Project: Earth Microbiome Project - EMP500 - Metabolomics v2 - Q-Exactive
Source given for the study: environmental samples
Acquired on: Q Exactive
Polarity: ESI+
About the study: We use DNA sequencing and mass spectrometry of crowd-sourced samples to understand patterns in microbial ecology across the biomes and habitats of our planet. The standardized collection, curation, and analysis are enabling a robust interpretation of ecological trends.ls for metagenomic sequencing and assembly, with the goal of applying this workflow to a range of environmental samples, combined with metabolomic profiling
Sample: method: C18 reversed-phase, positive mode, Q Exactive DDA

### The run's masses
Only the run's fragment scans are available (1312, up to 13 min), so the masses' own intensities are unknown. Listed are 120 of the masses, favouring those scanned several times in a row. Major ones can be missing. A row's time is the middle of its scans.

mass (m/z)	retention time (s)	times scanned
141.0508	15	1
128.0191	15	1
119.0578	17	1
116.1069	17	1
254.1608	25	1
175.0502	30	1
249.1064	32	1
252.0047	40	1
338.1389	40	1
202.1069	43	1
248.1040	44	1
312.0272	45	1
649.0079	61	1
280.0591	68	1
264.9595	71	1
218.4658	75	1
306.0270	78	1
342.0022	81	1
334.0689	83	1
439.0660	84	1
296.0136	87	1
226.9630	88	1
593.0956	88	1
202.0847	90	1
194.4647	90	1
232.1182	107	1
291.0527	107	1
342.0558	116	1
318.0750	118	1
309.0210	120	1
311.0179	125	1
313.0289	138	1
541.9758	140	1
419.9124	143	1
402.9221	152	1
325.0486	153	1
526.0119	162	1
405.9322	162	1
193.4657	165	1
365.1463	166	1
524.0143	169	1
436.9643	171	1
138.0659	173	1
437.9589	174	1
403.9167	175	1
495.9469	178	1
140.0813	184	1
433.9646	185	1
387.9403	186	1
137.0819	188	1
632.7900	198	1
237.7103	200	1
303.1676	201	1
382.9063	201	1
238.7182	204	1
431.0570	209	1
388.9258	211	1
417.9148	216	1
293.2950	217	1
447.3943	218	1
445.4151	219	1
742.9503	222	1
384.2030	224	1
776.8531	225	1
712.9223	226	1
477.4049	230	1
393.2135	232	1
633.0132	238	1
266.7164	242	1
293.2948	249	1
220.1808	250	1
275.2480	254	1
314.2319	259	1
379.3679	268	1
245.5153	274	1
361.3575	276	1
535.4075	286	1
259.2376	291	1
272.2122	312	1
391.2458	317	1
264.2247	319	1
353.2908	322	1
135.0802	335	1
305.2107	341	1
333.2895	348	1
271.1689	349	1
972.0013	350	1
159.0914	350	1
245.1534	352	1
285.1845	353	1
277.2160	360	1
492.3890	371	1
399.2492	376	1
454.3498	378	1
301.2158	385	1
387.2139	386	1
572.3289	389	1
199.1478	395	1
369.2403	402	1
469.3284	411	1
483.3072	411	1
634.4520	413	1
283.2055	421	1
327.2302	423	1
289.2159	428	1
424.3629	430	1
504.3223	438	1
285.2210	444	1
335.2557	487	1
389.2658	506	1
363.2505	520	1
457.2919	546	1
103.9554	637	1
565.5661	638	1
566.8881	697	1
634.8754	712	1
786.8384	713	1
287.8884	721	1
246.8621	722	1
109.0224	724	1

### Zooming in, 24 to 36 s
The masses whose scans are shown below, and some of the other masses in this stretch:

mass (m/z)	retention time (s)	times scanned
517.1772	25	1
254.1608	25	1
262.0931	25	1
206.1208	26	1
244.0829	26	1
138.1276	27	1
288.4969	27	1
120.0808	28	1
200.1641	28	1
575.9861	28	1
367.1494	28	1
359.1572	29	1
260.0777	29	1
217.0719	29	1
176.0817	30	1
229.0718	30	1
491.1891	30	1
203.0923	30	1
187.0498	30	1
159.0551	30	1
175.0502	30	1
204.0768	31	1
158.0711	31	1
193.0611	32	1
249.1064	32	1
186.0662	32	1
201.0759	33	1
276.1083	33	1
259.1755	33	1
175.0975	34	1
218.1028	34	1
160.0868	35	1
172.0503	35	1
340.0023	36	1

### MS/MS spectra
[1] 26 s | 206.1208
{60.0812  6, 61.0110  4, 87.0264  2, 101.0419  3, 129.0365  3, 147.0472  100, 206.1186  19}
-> C9H20NO2S+ fits the precursor's mass; [M+H]+ of C9H19NO2S. Structure not assigned.
Peak formulas, by exact mass:
  206.1186 precursor
  147.0472 C6H11O2S+ loss of C3H9N
  60.0812 C3H10N+ loss of C6H10O2S

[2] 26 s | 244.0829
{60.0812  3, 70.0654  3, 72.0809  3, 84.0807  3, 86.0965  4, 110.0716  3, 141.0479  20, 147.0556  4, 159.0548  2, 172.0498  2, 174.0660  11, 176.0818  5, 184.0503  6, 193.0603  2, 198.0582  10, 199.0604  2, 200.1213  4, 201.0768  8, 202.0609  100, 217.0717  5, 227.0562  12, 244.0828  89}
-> Composition C11H10N5O2+; not identified further.
Peak formulas, by exact mass:
  244.0828 precursor
  227.0562 C11H7N4O2+ loss of NH3
  217.0717 C10H9N4O2+ loss of HCN
  202.0609 C10H8N3O2+ loss of CH2N2
  201.0768 C10H9N4O+ loss of HNCO
  184.0503 C10H6N3O+ loss of CH4N2O
  176.0818 C9H10N3O+ loss of C2N2O
  174.0660 C9H8N3O+ loss of C2H2N2O

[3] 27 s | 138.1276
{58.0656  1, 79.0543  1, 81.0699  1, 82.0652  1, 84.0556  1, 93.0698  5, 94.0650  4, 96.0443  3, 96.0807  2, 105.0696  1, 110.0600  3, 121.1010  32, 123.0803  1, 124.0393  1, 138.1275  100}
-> Composition C9H16N+; not identified further.
Peak formulas, by exact mass:
  138.1275 precursor
  121.1010 C9H13+ loss of NH3
  96.0807 C6H10N+ loss of C3H6
  94.0650 C6H8N+ loss of C3H8
  93.0698 C7H9+ loss of C2H7N
  82.0652 C5H8N+ loss of C4H8

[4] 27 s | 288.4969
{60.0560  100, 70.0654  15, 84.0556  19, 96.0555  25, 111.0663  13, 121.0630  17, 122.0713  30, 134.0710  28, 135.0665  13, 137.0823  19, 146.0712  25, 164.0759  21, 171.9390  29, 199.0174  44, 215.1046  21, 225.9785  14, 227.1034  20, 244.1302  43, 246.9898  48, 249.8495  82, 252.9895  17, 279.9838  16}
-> By mass alone: 84.0556 C3H6N3+, 70.0654 C4H8N+.

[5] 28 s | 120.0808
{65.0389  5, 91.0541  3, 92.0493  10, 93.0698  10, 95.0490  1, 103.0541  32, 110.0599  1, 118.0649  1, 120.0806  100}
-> Composition C8H10N+; not identified further.
Peak formulas, by exact mass:
  120.0806 precursor
  103.0541 C8H7+ loss of NH3
  93.0698 C7H9+ loss of HCN
  92.0493 C6H6N+ loss of C2H4
  91.0541 C7H7+ loss of CH3N
  65.0389 C5H5+ loss of C3H5N

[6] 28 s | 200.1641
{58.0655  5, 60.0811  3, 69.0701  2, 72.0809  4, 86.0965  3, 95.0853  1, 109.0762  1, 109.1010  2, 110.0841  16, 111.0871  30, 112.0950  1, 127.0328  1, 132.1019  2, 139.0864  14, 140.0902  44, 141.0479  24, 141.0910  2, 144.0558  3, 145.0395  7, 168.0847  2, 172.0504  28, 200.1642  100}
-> By mass alone: 86.0965 C5H12N+, 72.0809 C4H10N+, 69.0701 C5H9+, 60.0811 C3H10N+, 58.0655 C3H8N+.

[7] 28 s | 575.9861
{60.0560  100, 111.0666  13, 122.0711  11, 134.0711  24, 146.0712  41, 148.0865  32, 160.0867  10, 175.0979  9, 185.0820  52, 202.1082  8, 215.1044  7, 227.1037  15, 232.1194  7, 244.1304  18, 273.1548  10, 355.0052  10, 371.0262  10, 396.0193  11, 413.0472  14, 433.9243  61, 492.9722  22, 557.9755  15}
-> Precursor loses H2O to 557.9755. By mass alone: 160.0867 C9H10N3+, 148.0865 C8H10N3+, 146.0712 C8H8N3+, 134.0711 C7H8N3+, 122.0711 C6H8N3+, 111.0666 C4H7N4+.

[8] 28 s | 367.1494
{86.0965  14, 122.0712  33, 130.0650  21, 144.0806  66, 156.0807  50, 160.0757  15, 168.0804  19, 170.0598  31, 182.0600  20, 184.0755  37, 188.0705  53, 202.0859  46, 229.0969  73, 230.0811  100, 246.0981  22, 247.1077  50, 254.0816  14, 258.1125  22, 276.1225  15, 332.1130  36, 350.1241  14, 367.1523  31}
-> Precursor loses H2O + NH3 to 332.1130. Formula candidates: C17H23N2O7+, score 0.91. Top candidate: [M+H]+ of C17H22N2O7. If C17H23N2O7+: assigned product ions: 350.1241 C17H20NO7+, 332.1130 C17H18NO6+, 276.1225 C15H18NO4+, 258.1125 C15H16NO3+, 254.0816 C15H12NO3+, 247.1077 C13H15N2O3+, 230.0811 C13H12NO3+, 229.0969 C13H13N2O2+, 202.0859 C12H12NO2+, 188.0705 C11H10NO2+, 184.0755 C12H10NO+, 182.0600 C12H8NO+, 170.0598 C11H8NO+, 168.0804 C12H10N+, 160.0757 C10H10NO+, 156.0807 C11H10N+, 144.0806 C10H10N+, 130.0650 C9H8N+, 86.0965 C5H12N+.

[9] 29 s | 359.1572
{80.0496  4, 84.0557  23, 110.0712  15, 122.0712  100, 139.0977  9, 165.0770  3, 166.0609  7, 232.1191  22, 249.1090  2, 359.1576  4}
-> By mass alone: 139.0977 C6H11N4+, 122.0712 C6H8N3+, 110.0712 C5H8N3+, 84.0557 C3H6N3+. Often a marker: 110.0712 (histidine immonium); isomers are possible. Formula candidates: C15H19N8O3+, score 0.33.

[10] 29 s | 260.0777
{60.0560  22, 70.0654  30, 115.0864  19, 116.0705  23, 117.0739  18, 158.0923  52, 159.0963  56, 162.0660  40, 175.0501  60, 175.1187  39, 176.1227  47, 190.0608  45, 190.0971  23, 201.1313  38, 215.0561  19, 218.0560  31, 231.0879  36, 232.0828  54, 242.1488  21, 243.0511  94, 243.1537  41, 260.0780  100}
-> Best ion formula, uncertain: C11H10N5O3+.

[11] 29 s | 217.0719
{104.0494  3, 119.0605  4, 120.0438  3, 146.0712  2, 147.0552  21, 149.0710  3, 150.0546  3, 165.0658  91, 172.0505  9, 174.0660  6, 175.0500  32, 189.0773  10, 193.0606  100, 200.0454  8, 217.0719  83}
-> Best ion formula, uncertain: C10H9N4O2+.

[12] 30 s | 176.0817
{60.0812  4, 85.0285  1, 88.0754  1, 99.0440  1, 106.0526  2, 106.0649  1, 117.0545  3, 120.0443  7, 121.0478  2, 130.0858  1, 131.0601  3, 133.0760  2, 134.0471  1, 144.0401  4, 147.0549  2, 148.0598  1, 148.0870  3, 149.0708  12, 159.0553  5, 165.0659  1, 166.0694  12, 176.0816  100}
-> Composition C9H10N3O+; not identified further.
Peak formulas, by exact mass:
  176.0816 precursor
  159.0553 C9H7N2O+ loss of NH3
  149.0708 C8H9N2O+ loss of HCN
  148.0870 C8H10N3+ loss of CO
  147.0549 C8H7N2O+ loss of CH3N
  133.0760 C8H9N2+ loss of HNCO
  131.0601 C8H7N2+ loss of CH3NO
  120.0443 C7H6NO+ loss of C2H4N2
  106.0649 C7H8N+ loss of C2H2N2O
  106.0526 C6H6N2+•

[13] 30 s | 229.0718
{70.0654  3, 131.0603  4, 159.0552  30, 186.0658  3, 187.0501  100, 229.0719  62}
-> Likely formula C11H8N4O2 ([M+H]+, ion C11H9N4O2+).
Peak formulas, by exact mass:
  229.0719 precursor
  187.0501 C10H7N2O2+ loss of CH2N2
  159.0552 C9H7N2O+ loss of C2H2N2O
  131.0603 C8H7N2+ loss of C3H2N2O2

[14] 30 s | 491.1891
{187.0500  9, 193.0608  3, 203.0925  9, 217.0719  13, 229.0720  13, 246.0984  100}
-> Composition C22H23N10O4+; not identified further.
Peak formulas, by exact mass:
  246.0984 C11H12N5O2+
  229.0720 C11H9N4O2+
  217.0719 C10H9N4O2+
  203.0925 C10H11N4O+
  187.0500 C10H7N2O2+

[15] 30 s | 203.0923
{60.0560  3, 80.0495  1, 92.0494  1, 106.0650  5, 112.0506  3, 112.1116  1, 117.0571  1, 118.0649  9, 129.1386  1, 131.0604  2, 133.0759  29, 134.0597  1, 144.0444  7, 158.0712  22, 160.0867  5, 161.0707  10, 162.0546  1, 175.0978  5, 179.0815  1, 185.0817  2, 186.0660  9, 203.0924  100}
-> Composition C10H11N4O+; not identified further.
Peak formulas, by exact mass:
  203.0924 precursor
  186.0660 C10H8N3O+ loss of NH3
  185.0817 C10H9N4+ loss of H2O
  175.0978 C9H11N4+ loss of CO
  161.0707 C9H9N2O+ loss of CH2N2
  160.0867 C9H10N3+ loss of HNCO
  158.0712 C9H8N3+ loss of CH3NO
  144.0444 C9H6NO+ loss of CH5N3
  134.0597 C8H8NO+ loss of C2H3N3
  133.0759 C8H9N2+ loss of C2H2N2O
  131.0604 C8H7N2+ loss of C2H4N2O
  118.0649 C8H8N+ loss of C2H3N3O
  112.0506 C4H6N3O+ loss of C6H5N
  106.0650 C7H8N+ loss of C3H3N3O

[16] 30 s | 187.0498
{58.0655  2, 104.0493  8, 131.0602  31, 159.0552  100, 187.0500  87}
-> Composition C10H7N2O2+; not identified further.
Peak formulas, by exact mass:
  187.0500 precursor
  159.0552 C9H7N2O+ loss of CO
  131.0602 C8H7N2+ loss of C2O2
  104.0493 C7H6N+ loss of C3HNO2

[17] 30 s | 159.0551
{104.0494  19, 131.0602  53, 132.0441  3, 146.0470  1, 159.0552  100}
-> Composition C9H7N2O+; not identified further.
Peak formulas, by exact mass:
  159.0552 precursor
  132.0441 C8H6NO+ loss of HCN
  131.0602 C8H7N2+ loss of CO
  104.0494 C7H6N+ loss of C2HNO

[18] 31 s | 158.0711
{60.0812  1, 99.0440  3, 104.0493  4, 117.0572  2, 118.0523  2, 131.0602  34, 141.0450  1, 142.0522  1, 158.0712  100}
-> Composition C9H8N3+; not identified further.
Peak formulas, by exact mass:
  158.0712 precursor
  131.0602 C8H7N2+ loss of HCN
  104.0493 C7H6N+ loss of C2H2N2

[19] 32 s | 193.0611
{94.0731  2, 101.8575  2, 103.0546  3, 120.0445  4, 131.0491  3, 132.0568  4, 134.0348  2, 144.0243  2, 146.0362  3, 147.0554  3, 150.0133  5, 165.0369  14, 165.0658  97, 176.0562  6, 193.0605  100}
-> Best ion formula, uncertain: C9H9N2O3+. May be an in-source fragment.
Peak formulas, by exact mass:
  193.0605 precursor
  165.0658 C8H9N2O2+ loss of CO
  120.0445 C7H6NO+ loss of C2H3NO2

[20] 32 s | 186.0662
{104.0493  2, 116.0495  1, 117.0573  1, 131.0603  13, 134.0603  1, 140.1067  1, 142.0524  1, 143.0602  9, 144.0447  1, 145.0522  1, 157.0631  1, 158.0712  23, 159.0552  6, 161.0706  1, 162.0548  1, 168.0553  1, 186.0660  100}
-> Composition C10H8N3O+; not identified further.
Peak formulas, by exact mass:
  186.0660 precursor
  168.0553 C10H6N3+ loss of H2O
  159.0552 C9H7N2O+ loss of HCN
  158.0712 C9H8N3+ loss of CO
  144.0447 C9H6NO+ loss of CH2N2
  143.0602 C9H7N2+ loss of HNCO
  131.0603 C8H7N2+ loss of C2HNO
  116.0495 C8H6N+ loss of C2H2N2O
  104.0493 C7H6N+ loss of C3H2N2O

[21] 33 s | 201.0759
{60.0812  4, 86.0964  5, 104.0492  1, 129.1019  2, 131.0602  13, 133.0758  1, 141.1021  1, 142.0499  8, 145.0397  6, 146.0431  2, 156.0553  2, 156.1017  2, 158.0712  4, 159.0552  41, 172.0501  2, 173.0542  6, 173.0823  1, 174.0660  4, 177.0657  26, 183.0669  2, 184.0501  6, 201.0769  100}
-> Best ion formula, uncertain: C10H9N4O+.
Peak formulas, by exact mass:
  201.0769 precursor
  184.0501 C10H6N3O+ loss of NH3
  183.0669 C10H7N4+ loss of H2O
  174.0660 C9H8N3O+ loss of HCN
  172.0501 C9H6N3O+ loss of CH3N
  159.0552 C9H7N2O+ loss of CH2N2
  158.0712 C9H8N3+ loss of HNCO
  156.0553 C9H6N3+ loss of CH3NO
  145.0397 C8H5N2O+ loss of C2H4N2
  131.0602 C8H7N2+ loss of C2H2N2O

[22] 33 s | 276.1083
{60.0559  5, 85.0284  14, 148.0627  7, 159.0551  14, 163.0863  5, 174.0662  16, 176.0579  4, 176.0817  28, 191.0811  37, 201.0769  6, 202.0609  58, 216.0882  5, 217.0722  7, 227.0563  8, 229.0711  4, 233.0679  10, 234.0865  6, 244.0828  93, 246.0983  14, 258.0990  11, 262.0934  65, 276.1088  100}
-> Likely formula C12H13N5O3 ([M+H]+, ion C12H14N5O3+).
Peak formulas, by exact mass:
  276.1088 precursor
  262.0934 C11H12N5O3+ loss of CH2
  258.0990 C12H12N5O2+ loss of H2O
  246.0983 C11H12N5O2+ loss of CH2O
  244.0828 C11H10N5O2+ loss of CH4O
  234.0865 C11H12N3O3+ loss of CH2N2
  229.0711 C11H9N4O2+ loss of CH5NO
  227.0563 C11H7N4O2+
  217.0722 C10H9N4O2+ loss of C2H5NO
  216.0882 C10H10N5O+ loss of C2H4O2
  202.0609 C10H8N3O2+ loss of C2H6N2O
  201.0769 C10H9N4O+ loss of C2H5NO2
  191.0811 C10H11N2O2+ loss of C2H3N3O
  176.0817 C9H10N3O+ loss of C3H4N2O2
  174.0662 C9H8N3O+ loss of C3H6N2O2
  163.0863 C9H11N2O+ loss of C3H3N3O2
  159.0551 C9H7N2O+ loss of C3H7N3O2
  85.0284 C4H5O2+ loss of C8H9N5O

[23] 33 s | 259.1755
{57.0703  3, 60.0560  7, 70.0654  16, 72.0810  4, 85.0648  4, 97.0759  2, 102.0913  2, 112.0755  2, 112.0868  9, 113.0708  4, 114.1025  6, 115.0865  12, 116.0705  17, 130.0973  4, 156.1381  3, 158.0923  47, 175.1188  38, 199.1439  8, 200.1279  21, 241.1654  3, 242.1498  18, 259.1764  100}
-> Level 2: Arg-C5:0 | C11H22N4O3 | [M+H]+ | CCCCC(=O)NC(CCCNC(=N)N)C(=O)O.
Peak formulas, by exact mass:
  259.1764 precursor
  242.1498 C11H20N3O3+ loss of NH3
  241.1654 C11H21N4O2+ loss of H2O
  200.1279 C10H18NO3+ loss of CH5N3
  199.1439 C10H19N2O2+ loss of CH4N2O
  175.1188 C6H15N4O2+ loss of C5H8O
  158.0923 C6H12N3O2+ loss of C5H11NO
  156.1381 C9H18NO+ loss of C2H5N3O2
  130.0973 C5H12N3O+ loss of C6H11NO2
  116.0705 C5H10NO2+ loss of C6H13N3O
  115.0865 C5H11N2O+ loss of C6H12N2O2
  114.1025 C5H12N3+ loss of C6H11NO3
  113.0708 C5H9N2O+ loss of C6H14N2O2
  112.0868 C5H10N3+ loss of C6H13NO3
  102.0913 C5H12NO+ loss of C6H11N3O2
  97.0759 C5H9N2+ loss of C6H14N2O3
  85.0648 C5H9O+ loss of C6H14N4O2
  72.0810 C4H10N+ loss of C7H13N3O3
  70.0654 C4H8N+ loss of C7H15N3O3
  57.0703 C4H9+

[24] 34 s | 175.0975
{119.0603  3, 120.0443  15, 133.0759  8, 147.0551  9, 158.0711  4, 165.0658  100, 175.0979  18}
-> Composition C9H11N4+; not identified further. May be an in-source fragment. Much of the strong signal is not assigned to this ion.

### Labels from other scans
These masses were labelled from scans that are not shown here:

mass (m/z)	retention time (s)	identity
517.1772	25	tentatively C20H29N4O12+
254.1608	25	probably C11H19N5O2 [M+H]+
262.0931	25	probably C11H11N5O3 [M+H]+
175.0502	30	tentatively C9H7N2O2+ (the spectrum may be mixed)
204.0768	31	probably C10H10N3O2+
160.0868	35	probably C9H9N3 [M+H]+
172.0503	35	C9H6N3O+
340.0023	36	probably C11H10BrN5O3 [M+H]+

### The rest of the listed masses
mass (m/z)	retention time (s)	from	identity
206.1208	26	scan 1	probably C9H19NO2S [M+H]+
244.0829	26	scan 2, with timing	probably [M+H-H2O]+ of the molecule that gives 262.0931 (C11H11N5O3)
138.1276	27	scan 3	C9H16N+
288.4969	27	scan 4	no label
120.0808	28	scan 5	C8H10N+
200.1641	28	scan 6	no label
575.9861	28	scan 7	no label
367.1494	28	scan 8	no label
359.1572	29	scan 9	no label
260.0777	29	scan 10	tentatively C11H10N5O3+
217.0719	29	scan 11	tentatively C10H9N4O2+
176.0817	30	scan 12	C9H10N3O+
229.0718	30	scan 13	probably C11H8N4O2 [M+H]+
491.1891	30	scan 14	C22H23N10O4+
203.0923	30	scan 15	C10H11N4O+
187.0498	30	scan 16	C10H7N2O2+
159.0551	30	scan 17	C9H7N2O+
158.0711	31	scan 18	C9H8N3+
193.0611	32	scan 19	tentatively C9H9N2O3+
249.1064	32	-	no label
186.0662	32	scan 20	C10H8N3O+
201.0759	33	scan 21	tentatively C10H9N4O+
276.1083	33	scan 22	probably C12H13N5O3 [M+H]+
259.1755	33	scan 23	putatively Arg-C5:0, C11H22N4O3 [M+H]+
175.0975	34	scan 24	probably C9H11N4+ (the spectrum may be mixed)
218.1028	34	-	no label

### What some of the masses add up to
- At 25 s, 2 masses probably come from one molecule, C11H11N5O3: 262.0931 [M+H]+ and 244.0829 [M+H-H2O]+.